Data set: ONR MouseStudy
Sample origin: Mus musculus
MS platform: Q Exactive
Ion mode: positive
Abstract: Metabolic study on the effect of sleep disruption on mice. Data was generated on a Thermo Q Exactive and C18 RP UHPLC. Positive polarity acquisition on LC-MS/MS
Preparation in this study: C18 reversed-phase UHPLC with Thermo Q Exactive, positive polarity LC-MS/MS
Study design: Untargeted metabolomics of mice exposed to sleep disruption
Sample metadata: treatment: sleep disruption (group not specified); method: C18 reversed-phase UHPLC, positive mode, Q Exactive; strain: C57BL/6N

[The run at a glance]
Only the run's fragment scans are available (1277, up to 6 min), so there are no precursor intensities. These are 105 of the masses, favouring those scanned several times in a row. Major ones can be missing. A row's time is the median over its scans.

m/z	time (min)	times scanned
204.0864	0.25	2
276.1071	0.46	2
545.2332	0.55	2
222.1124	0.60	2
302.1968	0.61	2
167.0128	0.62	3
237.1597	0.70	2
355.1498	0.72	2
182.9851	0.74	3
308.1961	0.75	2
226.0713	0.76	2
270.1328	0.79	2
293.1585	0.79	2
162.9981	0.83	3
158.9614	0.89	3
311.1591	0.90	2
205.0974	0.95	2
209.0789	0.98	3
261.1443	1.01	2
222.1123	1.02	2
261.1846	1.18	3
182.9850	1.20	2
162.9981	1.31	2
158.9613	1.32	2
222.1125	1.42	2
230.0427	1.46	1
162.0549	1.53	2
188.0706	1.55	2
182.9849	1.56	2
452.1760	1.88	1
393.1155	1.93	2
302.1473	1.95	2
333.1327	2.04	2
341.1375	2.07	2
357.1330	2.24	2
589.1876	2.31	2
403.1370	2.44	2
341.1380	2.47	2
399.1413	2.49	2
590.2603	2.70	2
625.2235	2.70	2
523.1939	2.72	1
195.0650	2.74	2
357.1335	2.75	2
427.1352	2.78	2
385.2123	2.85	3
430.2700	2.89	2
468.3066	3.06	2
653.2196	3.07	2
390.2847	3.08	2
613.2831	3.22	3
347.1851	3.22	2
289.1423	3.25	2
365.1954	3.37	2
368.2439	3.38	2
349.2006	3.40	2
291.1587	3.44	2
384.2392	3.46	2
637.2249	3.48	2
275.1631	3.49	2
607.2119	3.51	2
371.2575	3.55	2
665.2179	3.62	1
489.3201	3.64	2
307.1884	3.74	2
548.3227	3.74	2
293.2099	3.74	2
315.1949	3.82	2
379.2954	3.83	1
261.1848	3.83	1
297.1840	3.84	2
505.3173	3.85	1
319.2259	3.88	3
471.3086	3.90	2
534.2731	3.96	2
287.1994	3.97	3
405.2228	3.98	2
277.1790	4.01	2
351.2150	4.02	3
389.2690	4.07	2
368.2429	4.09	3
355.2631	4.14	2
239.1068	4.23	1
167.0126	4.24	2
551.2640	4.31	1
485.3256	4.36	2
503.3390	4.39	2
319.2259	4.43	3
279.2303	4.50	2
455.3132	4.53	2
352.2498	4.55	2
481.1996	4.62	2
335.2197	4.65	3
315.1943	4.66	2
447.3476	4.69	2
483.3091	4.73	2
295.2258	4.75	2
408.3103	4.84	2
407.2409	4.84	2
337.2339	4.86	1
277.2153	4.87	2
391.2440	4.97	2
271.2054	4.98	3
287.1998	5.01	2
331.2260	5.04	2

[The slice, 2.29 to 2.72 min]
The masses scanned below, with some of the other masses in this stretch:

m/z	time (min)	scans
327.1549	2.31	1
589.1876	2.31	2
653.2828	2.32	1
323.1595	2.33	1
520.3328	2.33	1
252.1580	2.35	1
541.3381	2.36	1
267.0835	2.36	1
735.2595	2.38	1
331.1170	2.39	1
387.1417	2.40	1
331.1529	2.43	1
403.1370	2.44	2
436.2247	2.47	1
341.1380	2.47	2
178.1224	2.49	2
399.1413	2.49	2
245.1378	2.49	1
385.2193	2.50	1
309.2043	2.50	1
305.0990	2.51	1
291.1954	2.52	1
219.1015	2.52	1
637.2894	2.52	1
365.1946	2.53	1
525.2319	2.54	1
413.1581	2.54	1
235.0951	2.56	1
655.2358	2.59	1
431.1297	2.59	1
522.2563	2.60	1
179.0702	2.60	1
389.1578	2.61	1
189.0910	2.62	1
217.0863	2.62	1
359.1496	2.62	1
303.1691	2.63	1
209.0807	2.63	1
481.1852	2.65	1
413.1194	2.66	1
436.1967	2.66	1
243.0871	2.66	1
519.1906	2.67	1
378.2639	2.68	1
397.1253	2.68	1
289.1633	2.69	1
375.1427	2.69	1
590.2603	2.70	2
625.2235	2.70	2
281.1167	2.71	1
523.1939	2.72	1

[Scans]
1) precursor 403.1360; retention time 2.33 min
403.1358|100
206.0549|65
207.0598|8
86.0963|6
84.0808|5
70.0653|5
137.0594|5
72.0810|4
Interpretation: [M+Na]+ of C19H24O8; best candidate, uncertain: COc1cc(C(O)C(CO)Oc2c(OC)cc(CO)cc2OC)ccc1O. Likely class: Dibenzylbutane lignans.
Candidates for C19H24O8 [M+Na]+, with the chance of each:
  COc1cc(C(O)C(CO)Oc2c(OC)cc(CO)cc2OC)ccc1O 53%
  other 47%
Fragment ions:
  m/z 403.1358 precursor
  m/z 206.0549 C9H11NaO4+•
  m/z 137.0594 C8H9O2+

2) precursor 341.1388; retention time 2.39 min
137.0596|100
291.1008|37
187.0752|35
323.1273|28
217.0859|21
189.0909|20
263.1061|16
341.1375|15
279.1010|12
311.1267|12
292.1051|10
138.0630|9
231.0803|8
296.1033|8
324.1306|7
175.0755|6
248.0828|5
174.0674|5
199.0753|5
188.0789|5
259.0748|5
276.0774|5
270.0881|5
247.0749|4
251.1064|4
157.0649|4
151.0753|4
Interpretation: Ion formula C20H21O5+; adduct and structure open.
Fragment ions:
  m/z 341.1375 precursor
  m/z 323.1273 C20H19O4+ loss of H2O
  m/z 311.1267 C19H19O4+ loss of CH2O
  m/z 291.1008 C19H15O3+
  m/z 279.1010 C18H15O3+ loss of C2H6O2
  m/z 263.1061 C18H15O2+ loss of C2H6O3
  m/z 259.0748 C18H11O2+
  m/z 251.1064 C17H15O2+ loss of C3H6O3
  m/z 247.0749 C17H11O2+
  m/z 231.0803 C17H11O+
  m/z 217.0859 C13H13O3+
  m/z 199.0753 C13H11O2+
  m/z 189.0909 C12H13O2+
  m/z 187.0752 C12H11O2+
  m/z 175.0755 C11H11O2+
  m/z 157.0649 C11H9O+
  m/z 151.0753 C9H11O2+
  m/z 137.0596 C8H9O2+

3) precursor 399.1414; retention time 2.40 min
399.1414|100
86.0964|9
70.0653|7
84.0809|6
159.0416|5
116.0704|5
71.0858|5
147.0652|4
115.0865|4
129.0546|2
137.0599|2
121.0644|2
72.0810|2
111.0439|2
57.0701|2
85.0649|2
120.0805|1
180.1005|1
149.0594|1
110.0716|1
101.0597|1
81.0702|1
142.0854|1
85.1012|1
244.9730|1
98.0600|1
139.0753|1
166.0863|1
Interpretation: Low-mass fragments fit 120.0805 C8H10N+, 116.0704 C5H10NO2+, 115.0865 C5H11N2O+, 86.0964 C5H12N+, 85.1012 C6H13+, 84.0809 C5H10N+, 81.0702 C6H9+, 72.0810 C4H10N+, 71.0858 C5H11+, 70.0653 C4H8N+, 57.0701 C4H9+. Tentative formulas, best first: C15H23N6O5S+, score 0.10. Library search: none.

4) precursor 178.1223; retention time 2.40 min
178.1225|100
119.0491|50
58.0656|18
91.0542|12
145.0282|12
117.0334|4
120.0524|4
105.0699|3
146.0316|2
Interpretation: Ion formula C11H16NO+; adduct and structure open.
Candidates for C11H16NO [M]+, with the chance of each:
  (2-formylphenyl)methyl-trimethylazanium, C[N+](C)(C)Cc1ccccc1C=O 16%
  trimethyl(phenacyl)azanium, C[N+](C)(C)CC(=O)c1ccccc1 9%
  (3-formylphenyl)methyl-trimethylazanium, C[N+](C)(C)Cc1cccc(C=O)c1 6%
  other 69%
Fragment ions:
  m/z 178.1225 precursor
  m/z 119.0491 C8H7O+ loss of C3H9N
  m/z 105.0699 C8H9+ loss of C3H7NO
  m/z 91.0542 C7H7+ loss of C4H9NO
  m/z 58.0656 C3H8N+

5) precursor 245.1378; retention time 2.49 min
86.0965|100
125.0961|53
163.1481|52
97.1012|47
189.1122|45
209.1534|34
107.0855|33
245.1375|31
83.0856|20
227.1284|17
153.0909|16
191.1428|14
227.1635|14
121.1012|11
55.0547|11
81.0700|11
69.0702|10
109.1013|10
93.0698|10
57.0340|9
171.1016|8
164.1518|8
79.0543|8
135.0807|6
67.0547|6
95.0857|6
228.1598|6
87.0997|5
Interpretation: Mass differences fit H2O to 227.1284, C6H10O5 to 83.0856. Low-mass fragments fit 121.1012 C9H13+, 109.1013 C8H13+, 107.0855 C8H11+, 97.1012 C7H13+, 95.0857 C7H11+, 93.0698 C7H9+, 86.0965 C5H12N+, 83.0856 C6H11+, 81.0700 C6H9+, 79.0543 C6H7+, 69.0702 C5H9+, 67.0547 C5H7+, 57.0340 C3H5O+, 55.0547 C4H7+. Formula: undetermined. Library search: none.

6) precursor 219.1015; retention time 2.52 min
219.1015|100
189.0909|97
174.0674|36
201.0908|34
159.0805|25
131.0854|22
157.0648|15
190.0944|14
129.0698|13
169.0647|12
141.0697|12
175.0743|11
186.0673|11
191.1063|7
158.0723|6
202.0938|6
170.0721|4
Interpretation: Ion formula C13H15O3+; adduct and structure open.
Fragment ions:
  m/z 219.1015 precursor
  m/z 201.0908 C13H13O2+ loss of H2O
  m/z 191.1063 C12H15O2+ loss of CO
  m/z 189.0909 C12H13O2+ loss of CH2O
  m/z 186.0673 C12H10O2+•
  m/z 175.0743 C11H11O2+ loss of C2H4O
  m/z 174.0674 C11H10O2+•
  m/z 169.0647 C12H9O+
  m/z 159.0805 C11H11O+ loss of C2H4O2
  m/z 157.0648 C11H9O+ loss of C2H6O2
  m/z 141.0697 C11H9+ loss of C2H6O3
  m/z 131.0854 C10H11+ loss of C3H4O3
  m/z 129.0698 C10H9+ loss of C3H6O3

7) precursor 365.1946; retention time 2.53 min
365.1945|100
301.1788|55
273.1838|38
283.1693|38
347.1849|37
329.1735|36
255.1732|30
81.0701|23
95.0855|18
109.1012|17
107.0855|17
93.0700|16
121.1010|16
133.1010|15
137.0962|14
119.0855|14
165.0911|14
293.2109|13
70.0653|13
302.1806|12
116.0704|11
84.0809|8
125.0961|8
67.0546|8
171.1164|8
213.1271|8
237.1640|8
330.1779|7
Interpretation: C20H29O6+ fits the precursor's mass; [M+H]+ of C20H28O6. Structure not assigned.
Fragment ions:
  m/z 365.1945 precursor
  m/z 347.1849 C20H27O5+ loss of H2O
  m/z 329.1735 C20H25O4+ loss of 2 H2O
  m/z 301.1788 C19H25O3+ loss of CH2O2 + H2O
  m/z 293.2109 C18H29O3+ loss of C2O3
  m/z 283.1693 C19H23O2+
  m/z 273.1838 C18H25O2+ loss of C2H4O4
  m/z 255.1732 C18H23O+
  m/z 237.1640 C18H21+
  m/z 213.1271 C15H17O+
  m/z 171.1164 C13H15+
  m/z 165.0911 C10H13O2+
  m/z 137.0962 C9H13O+
  m/z 133.1010 C10H13+
  m/z 125.0961 C8H13O+
  m/z 121.1010 C9H13+
  m/z 119.0855 C9H11+
  m/z 109.1012 C8H13+
  m/z 107.0855 C8H11+
  m/z 95.0855 C7H11+
  m/z 93.0700 C7H9+
  m/z 81.0701 C6H9+
  m/z 67.0546 C5H7+

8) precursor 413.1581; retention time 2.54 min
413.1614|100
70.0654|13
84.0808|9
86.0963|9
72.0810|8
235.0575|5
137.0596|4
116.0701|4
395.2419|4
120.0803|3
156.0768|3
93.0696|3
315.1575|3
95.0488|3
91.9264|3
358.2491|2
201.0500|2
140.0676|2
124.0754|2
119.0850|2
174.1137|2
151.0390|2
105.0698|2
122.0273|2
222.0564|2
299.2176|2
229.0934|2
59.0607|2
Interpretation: Tentative formulas, best first: C19H26KN4O4+, score 0.64. Top candidate: [M+K]+ of C19H26N4O4. Assuming C19H26KN4O4+: fragments: 235.0575 C8H12KN4O2+, 222.0564 C14H8NO2+, 174.1137 C8H16NO3+, 156.0768 C6H10N3O2+, 137.0596 C8H9O2+, 124.0754 C7H10NO+, 120.0803 C8H10N+, 119.0850 C9H11+, 116.0701 C5H10NO2+, 105.0698 C8H9+, 95.0488 C6H7O+, 93.0696 C7H9+, 86.0963 C5H12N+, 84.0808 C5H10N+, 72.0810 C4H10N+, 70.0654 C4H8N+, 59.0607 C2H7N2+. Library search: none.

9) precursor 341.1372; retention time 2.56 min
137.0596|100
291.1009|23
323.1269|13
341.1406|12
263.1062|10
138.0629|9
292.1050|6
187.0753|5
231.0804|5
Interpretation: Ion formula C20H21O5+; adduct and structure open.
Fragment ions:
  m/z 341.1406 precursor
  m/z 323.1269 C20H19O4+ loss of H2O
  m/z 291.1009 C19H15O3+
  m/z 263.1062 C18H15O2+ loss of C2H6O3
  m/z 231.0804 C17H11O+
  m/z 187.0753 C12H11O2+
  m/z 137.0596 C8H9O2+

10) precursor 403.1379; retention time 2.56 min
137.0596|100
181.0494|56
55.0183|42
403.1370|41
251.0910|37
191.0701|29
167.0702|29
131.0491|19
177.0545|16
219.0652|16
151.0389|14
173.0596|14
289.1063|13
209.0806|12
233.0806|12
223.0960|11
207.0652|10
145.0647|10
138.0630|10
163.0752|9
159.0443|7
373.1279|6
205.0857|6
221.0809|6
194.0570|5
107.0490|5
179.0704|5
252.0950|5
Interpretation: Ion C21H23O8+, likely [M+H]+ of C21H22O8; structure open.
Fragment ions:
  m/z 403.1370 precursor
  m/z 373.1279 C20H21O7+ loss of CH2O
  m/z 289.1063 C16H17O5+
  m/z 251.0910 C13H15O5+
  m/z 233.0806 C13H13O4+
  m/z 223.0960 C12H15O4+
  m/z 221.0809 C12H13O4+
  m/z 219.0652 C12H11O4+
  m/z 209.0806 C11H13O4+
  m/z 207.0652 C11H11O4+
  m/z 205.0857 C12H13O3+
  m/z 191.0701 C11H11O3+
  m/z 181.0494 C9H9O4+
  m/z 179.0704 C10H11O3+
  m/z 177.0545 C10H9O3+
  m/z 173.0596 C11H9O2+
  m/z 167.0702 C9H11O3+
  m/z 163.0752 C10H11O2+
  m/z 159.0443 C10H7O2+
  m/z 151.0389 C8H7O3+
  m/z 145.0647 C10H9O+
  m/z 137.0596 C8H9O2+
  m/z 131.0491 C9H7O+
  m/z 107.0490 C7H7O+
  m/z 55.0183 C3H3O+

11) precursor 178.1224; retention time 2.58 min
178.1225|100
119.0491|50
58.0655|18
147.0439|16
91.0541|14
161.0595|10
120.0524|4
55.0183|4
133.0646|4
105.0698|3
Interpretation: Ion formula C11H16NO+; adduct and structure open.
Candidates for C11H16NO [M]+, with the chance of each:
  (2-formylphenyl)methyl-trimethylazanium, C[N+](C)(C)Cc1ccccc1C=O 16%
  trimethyl(phenacyl)azanium, C[N+](C)(C)CC(=O)c1ccccc1 9%
  (3-formylphenyl)methyl-trimethylazanium, C[N+](C)(C)Cc1cccc(C=O)c1 6%
  other 69%
Fragment ions:
  m/z 178.1225 precursor
  m/z 133.0646 C9H9O+ loss of C2H7N
  m/z 119.0491 C8H7O+ loss of C3H9N
  m/z 105.0698 C8H9+ loss of C3H7NO
  m/z 91.0541 C7H7+ loss of C4H9NO
  m/z 58.0655 C3H8N+
  m/z 55.0183 C3H3O+

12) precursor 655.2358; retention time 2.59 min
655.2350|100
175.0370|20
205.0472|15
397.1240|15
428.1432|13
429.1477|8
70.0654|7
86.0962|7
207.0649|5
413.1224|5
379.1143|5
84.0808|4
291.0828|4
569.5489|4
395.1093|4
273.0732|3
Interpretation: Ion C33H36N4NaO9+, likely [M+Na]+ of C33H36N4O9; structure open. Another ion of the same compound would help confirm this.
Fragment ions:
  m/z 655.2350 precursor
  m/z 175.0370 C8H8NaO3+
  m/z 86.0962 C5H12N+
  m/z 84.0808 C5H10N+
  m/z 70.0654 C4H8N+

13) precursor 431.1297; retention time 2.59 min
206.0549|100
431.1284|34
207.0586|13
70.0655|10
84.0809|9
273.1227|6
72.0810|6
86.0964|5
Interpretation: Ion C20H24NaO9+, likely [M+Na]+ of C20H24O9; structure open. This scan alone may not settle the call.
Candidates for C20H24O9 [M+Na]+, with the chance of each:
  COc1cc(C(=O)C(CO)Oc2c(OC)cc(CO)cc2OC)cc(OC)c1O (in silico) 11%
  other 89%
Fragment ions:
  m/z 431.1284 precursor
  m/z 206.0549 C9H11NaO4+•

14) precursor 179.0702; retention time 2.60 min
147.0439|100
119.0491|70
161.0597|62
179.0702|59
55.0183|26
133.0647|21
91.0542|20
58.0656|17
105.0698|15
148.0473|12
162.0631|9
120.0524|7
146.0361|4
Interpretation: [M+H]+ of Coniferyl aldehyde (C10H10O3); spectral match. COc1cc(C=CC=O)ccc1O. (Phenols).
Fragment ions:
  m/z 179.0702 precursor
  m/z 161.0597 C10H9O2+ loss of H2O
  m/z 147.0439 C9H7O2+ coumaroyl acylium
  m/z 133.0647 C9H9O+ loss of CH2O2
  m/z 119.0491 C8H7O+ loss of C2H4O2
  m/z 105.0698 C8H9+ loss of C2H2O3
  m/z 91.0542 C7H7+ benzyl/tropylium
  m/z 55.0183 C3H3O+

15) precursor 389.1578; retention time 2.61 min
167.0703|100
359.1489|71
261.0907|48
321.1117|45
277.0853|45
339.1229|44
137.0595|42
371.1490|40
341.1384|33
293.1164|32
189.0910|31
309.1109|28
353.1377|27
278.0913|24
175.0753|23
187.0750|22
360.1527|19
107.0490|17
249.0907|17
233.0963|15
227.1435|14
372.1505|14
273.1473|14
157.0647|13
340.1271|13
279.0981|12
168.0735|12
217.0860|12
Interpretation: Mass differences fit H2O to 371.1490, CH2O to 359.1489, 2 H2O to 353.1377. Formula: undetermined. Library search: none.

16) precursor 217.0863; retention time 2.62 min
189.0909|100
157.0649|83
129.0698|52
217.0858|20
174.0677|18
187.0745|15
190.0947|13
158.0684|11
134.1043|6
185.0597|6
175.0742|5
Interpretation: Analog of 2-Methoxy-1-naphthaldehyde (COc1ccc2ccccc2c1C=O); mass difference +30.0106, +CH2O. Formula C13H12O3, [M+H]+. The scaffold is a hypothesis.
Fragment ions:
  m/z 217.0858 precursor
  m/z 189.0909 C12H13O2+ loss of CO
  m/z 187.0745 C12H11O2+ loss of CH2O
  m/z 185.0597 C12H9O2+ loss of CH4O
  m/z 175.0742 C11H11O2+ loss of C2H2O
  m/z 174.0677 C11H10O2+•
  m/z 157.0649 C11H9O+ loss of C2H4O2
  m/z 129.0698 C10H9+ loss of C3H4O3

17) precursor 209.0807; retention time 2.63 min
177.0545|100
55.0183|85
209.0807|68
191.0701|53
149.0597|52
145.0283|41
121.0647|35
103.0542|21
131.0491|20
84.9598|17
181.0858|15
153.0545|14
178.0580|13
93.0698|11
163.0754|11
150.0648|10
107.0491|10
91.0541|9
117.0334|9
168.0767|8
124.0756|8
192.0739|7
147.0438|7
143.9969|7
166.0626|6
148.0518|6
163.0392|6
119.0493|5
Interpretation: C11H12O4, [M+H]+: Sinapaldehyde or an isomer (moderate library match). COc1cc(C=CC=O)cc(OC)c1O. Class: Phenols.
Fragment ions:
  m/z 209.0807 precursor
  m/z 191.0701 C11H11O3+ loss of H2O
  m/z 177.0545 C10H9O3+ loss of CH4O
  m/z 153.0545 C8H9O3+ loss of C3H4O
  m/z 149.0597 C9H9O2+ loss of C2H4O2
  m/z 147.0438 C9H7O2+ loss of C2H6O2
  m/z 145.0283 C9H5O2+
  m/z 131.0491 C9H7O+ loss of C2H6O3
  m/z 121.0647 C8H9O+ loss of C3H4O3
  m/z 119.0493 C8H7O+ loss of C3H6O3
  m/z 117.0334 C8H5O+ loss of C3H8O3
  m/z 107.0491 C7H7O+
  m/z 103.0542 C8H7+
  m/z 93.0698 C7H9+
  m/z 91.0541 C7H7+
  m/z 55.0183 C3H3O+

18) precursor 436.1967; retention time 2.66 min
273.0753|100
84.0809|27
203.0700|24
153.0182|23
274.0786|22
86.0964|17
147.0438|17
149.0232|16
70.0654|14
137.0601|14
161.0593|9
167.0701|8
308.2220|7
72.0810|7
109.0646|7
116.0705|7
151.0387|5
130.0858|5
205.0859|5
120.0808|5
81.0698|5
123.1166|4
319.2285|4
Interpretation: Best ion formula, uncertain: C22H30NO8+.
Fragment ions:
  m/z 273.0753 C15H13O5+
  m/z 205.0859 C12H13O3+
  m/z 203.0700 C12H11O3+
  m/z 167.0701 C9H11O3+
  m/z 161.0593 C10H9O2+
  m/z 153.0182 C7H5O4+
  m/z 151.0387 C8H7O3+
  m/z 149.0232 C8H5O3+
  m/z 147.0438 C9H7O2+
  m/z 137.0601 C8H9O2+
  m/z 130.0858 C6H12NO2+
  m/z 123.1166 C9H15+
  m/z 120.0808 C8H10N+
  m/z 116.0705 C5H10NO2+
  m/z 109.0646 C7H9O+
  m/z 86.0964 C5H12N+
  m/z 84.0809 C5H10N+
  m/z 81.0698 C6H9+
  m/z 72.0810 C4H10N+
  m/z 70.0654 C4H8N+

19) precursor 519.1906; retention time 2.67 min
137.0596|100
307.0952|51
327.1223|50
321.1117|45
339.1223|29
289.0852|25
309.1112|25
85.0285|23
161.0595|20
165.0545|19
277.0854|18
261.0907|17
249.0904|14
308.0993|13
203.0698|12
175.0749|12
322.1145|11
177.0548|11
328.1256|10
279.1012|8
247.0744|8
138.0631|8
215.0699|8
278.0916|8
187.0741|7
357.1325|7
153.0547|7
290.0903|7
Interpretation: [M+H]+ of C26H30O11; a weak lead is COc1cc(C2Oc3c(OC)cc(C=CC=O)cc3C2COC2OC(CO)C(O)C(O)C2O)ccc1O or something close to it. Likely class: 2-arylbenzofuran flavonoids.
Candidates for C26H30O11 [M+H]+, with the chance of each:
  COc1cc(C2Oc3c(OC)cc(C=CC=O)cc3C2COC2OC(CO)C(O)C(O)C2O)ccc1O 20%
  other 80%
Fragment ions:
  m/z 357.1325 C20H21O6+
  m/z 339.1223 C20H19O5+
  m/z 327.1223 C19H19O5+
  m/z 321.1117 C20H17O4+
  m/z 309.1112 C19H17O4+
  m/z 307.0952 C19H15O4+
  m/z 279.1012 C18H15O3+
  m/z 277.0854 C18H13O3+
  m/z 261.0907 C18H13O2+
  m/z 249.0904 C17H13O2+
  m/z 247.0744 C17H11O2+
  m/z 215.0699 C13H11O3+
  m/z 203.0698 C12H11O3+
  m/z 187.0741 C12H11O2+
  m/z 177.0548 C10H9O3+
  m/z 175.0749 C11H11O2+
  m/z 165.0545 C9H9O3+
  m/z 161.0595 C10H9O2+
  m/z 153.0547 C8H9O3+
  m/z 137.0596 C8H9O2+
  m/z 85.0285 C4H5O2+

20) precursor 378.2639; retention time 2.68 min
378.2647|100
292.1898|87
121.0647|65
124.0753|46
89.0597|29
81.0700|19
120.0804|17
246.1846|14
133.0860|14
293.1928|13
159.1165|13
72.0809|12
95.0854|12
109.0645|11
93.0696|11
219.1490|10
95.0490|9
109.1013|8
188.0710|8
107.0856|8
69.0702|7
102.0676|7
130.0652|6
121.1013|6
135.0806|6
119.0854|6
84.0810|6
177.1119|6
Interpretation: Best ion formula, uncertain: C22H36NO4+.
Fragment ions:
  m/z 378.2647 precursor
  m/z 292.1898 C17H26NO3+ loss of C5H10O
  m/z 246.1846 C16H24NO+
  m/z 188.0710 C11H10NO2+
  m/z 159.1165 C12H15+
  m/z 135.0806 C9H11O+
  m/z 130.0652 C9H8N+
  m/z 124.0753 C7H10NO+
  m/z 121.1013 C9H13+
  m/z 121.0647 C8H9O+
  m/z 120.0804 C8H10N+
  m/z 119.0854 C9H11+
  m/z 109.1013 C8H13+
  m/z 109.0645 C7H9O+
  m/z 107.0856 C8H11+
  m/z 95.0854 C7H11+
  m/z 95.0490 C6H7O+
  m/z 93.0696 C7H9+
  m/z 84.0810 C5H10N+
  m/z 81.0700 C6H9+
  m/z 72.0809 C4H10N+
  m/z 69.0702 C5H9+

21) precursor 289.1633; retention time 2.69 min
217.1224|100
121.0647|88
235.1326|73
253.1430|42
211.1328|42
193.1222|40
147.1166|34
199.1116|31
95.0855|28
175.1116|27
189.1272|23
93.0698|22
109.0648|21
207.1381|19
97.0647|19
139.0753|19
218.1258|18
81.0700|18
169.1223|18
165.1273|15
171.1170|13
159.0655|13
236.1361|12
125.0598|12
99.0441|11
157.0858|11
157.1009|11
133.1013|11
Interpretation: Ion C14H25O6+, likely [M+H]+ of C14H24O6; structure open.
Candidates for C14H24O6 [M+H]+, with the chance of each:
  3,10-dihydroxy-4,9-dimethyldodec-6-enedioic acid, CC(CC=CCC(C)C(O)CC(=O)O)C(O)CC(=O)O 30%
  other 70%
Fragment ions:
  m/z 253.1430 C14H21O4+ loss of 2 H2O
  m/z 235.1326 C14H19O3+ loss of 3 H2O
  m/z 217.1224 C14H17O2+
  m/z 211.1328 C12H19O3+ loss of C2H6O3
  m/z 207.1381 C13H19O2+
  m/z 199.1116 C14H15O+
  m/z 193.1222 C12H17O2+
  m/z 189.1272 C13H17O+
  m/z 175.1116 C12H15O+
  m/z 171.1170 C13H15+
  m/z 169.1223 C10H17O2+
  m/z 165.1273 C11H17O+
  m/z 159.0655 C7H11O4+
  m/z 157.1009 C12H13+
  m/z 157.0858 C8H13O3+
  m/z 147.1166 C11H15+
  m/z 139.0753 C8H11O2+
  m/z 133.1013 C10H13+
  m/z 125.0598 C7H9O2+
  m/z 121.0647 C8H9O+
  m/z 109.0648 C7H9O+
  m/z 99.0441 C5H7O2+
  m/z 97.0647 C6H9O+
  m/z 95.0855 C7H11+
  m/z 93.0698 C7H9+
  m/z 81.0700 C6H9+

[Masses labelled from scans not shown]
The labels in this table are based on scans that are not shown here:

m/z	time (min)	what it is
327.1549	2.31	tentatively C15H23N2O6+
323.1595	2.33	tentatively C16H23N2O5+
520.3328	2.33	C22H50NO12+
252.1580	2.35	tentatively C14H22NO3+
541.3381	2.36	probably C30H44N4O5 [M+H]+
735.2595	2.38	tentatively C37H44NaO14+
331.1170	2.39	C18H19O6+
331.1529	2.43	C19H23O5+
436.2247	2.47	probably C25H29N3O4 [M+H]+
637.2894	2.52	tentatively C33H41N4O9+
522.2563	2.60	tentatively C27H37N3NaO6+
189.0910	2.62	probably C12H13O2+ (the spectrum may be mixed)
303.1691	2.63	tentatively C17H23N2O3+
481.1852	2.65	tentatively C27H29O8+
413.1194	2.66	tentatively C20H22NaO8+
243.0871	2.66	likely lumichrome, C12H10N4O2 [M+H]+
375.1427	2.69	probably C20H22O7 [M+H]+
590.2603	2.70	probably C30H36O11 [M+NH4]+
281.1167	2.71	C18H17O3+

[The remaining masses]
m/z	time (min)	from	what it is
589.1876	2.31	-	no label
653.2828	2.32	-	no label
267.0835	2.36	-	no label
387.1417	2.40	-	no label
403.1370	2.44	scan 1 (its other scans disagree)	tentatively COc1cc(C(O)C(CO)Oc2c(OC)cc(CO)cc2OC)ccc1O, C19H24O8 [M+Na]+
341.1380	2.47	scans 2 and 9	C20H21O5+
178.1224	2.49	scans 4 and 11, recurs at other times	C11H16NO+ (perhaps background, or a peak's tail)
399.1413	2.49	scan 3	no label
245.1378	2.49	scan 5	no label
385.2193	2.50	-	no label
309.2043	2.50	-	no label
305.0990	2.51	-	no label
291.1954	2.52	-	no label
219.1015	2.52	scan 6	C13H15O3+
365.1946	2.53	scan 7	probably C20H28O6 [M+H]+
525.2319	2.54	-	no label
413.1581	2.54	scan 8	no label
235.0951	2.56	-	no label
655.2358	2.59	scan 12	probably C33H36N4O9 [M+Na]+
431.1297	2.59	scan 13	probably C20H24O9 [M+Na]+
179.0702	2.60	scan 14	putatively Coniferyl aldehyde, C10H10O3 [M+H]+
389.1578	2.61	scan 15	no label
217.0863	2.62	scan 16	probably C13H12O3 [M+H]+
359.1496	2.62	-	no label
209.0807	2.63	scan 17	tentatively Sinapaldehyde or an isomer, C11H12O4 [M+H]+
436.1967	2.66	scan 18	tentatively C22H30NO8+
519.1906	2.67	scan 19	tentatively COc1cc(C2Oc3c(OC)cc(C=CC=O)cc3C2COC2OC(CO)C(O)C(O)C2O)ccc1O or an isomer, C26H30O11 [M+H]+
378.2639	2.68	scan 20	tentatively C22H36NO4+
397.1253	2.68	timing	probably [M+Na]+ of the molecule that gives 375.1427 (C20H22O7)
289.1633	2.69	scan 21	probably C14H24O6 [M+H]+
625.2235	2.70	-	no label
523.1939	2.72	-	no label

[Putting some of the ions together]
- At 2.69 min, 2 masses probably come from one molecule, C20H22O7: 375.1427 [M+H]+ and 397.1253 [M+Na]+.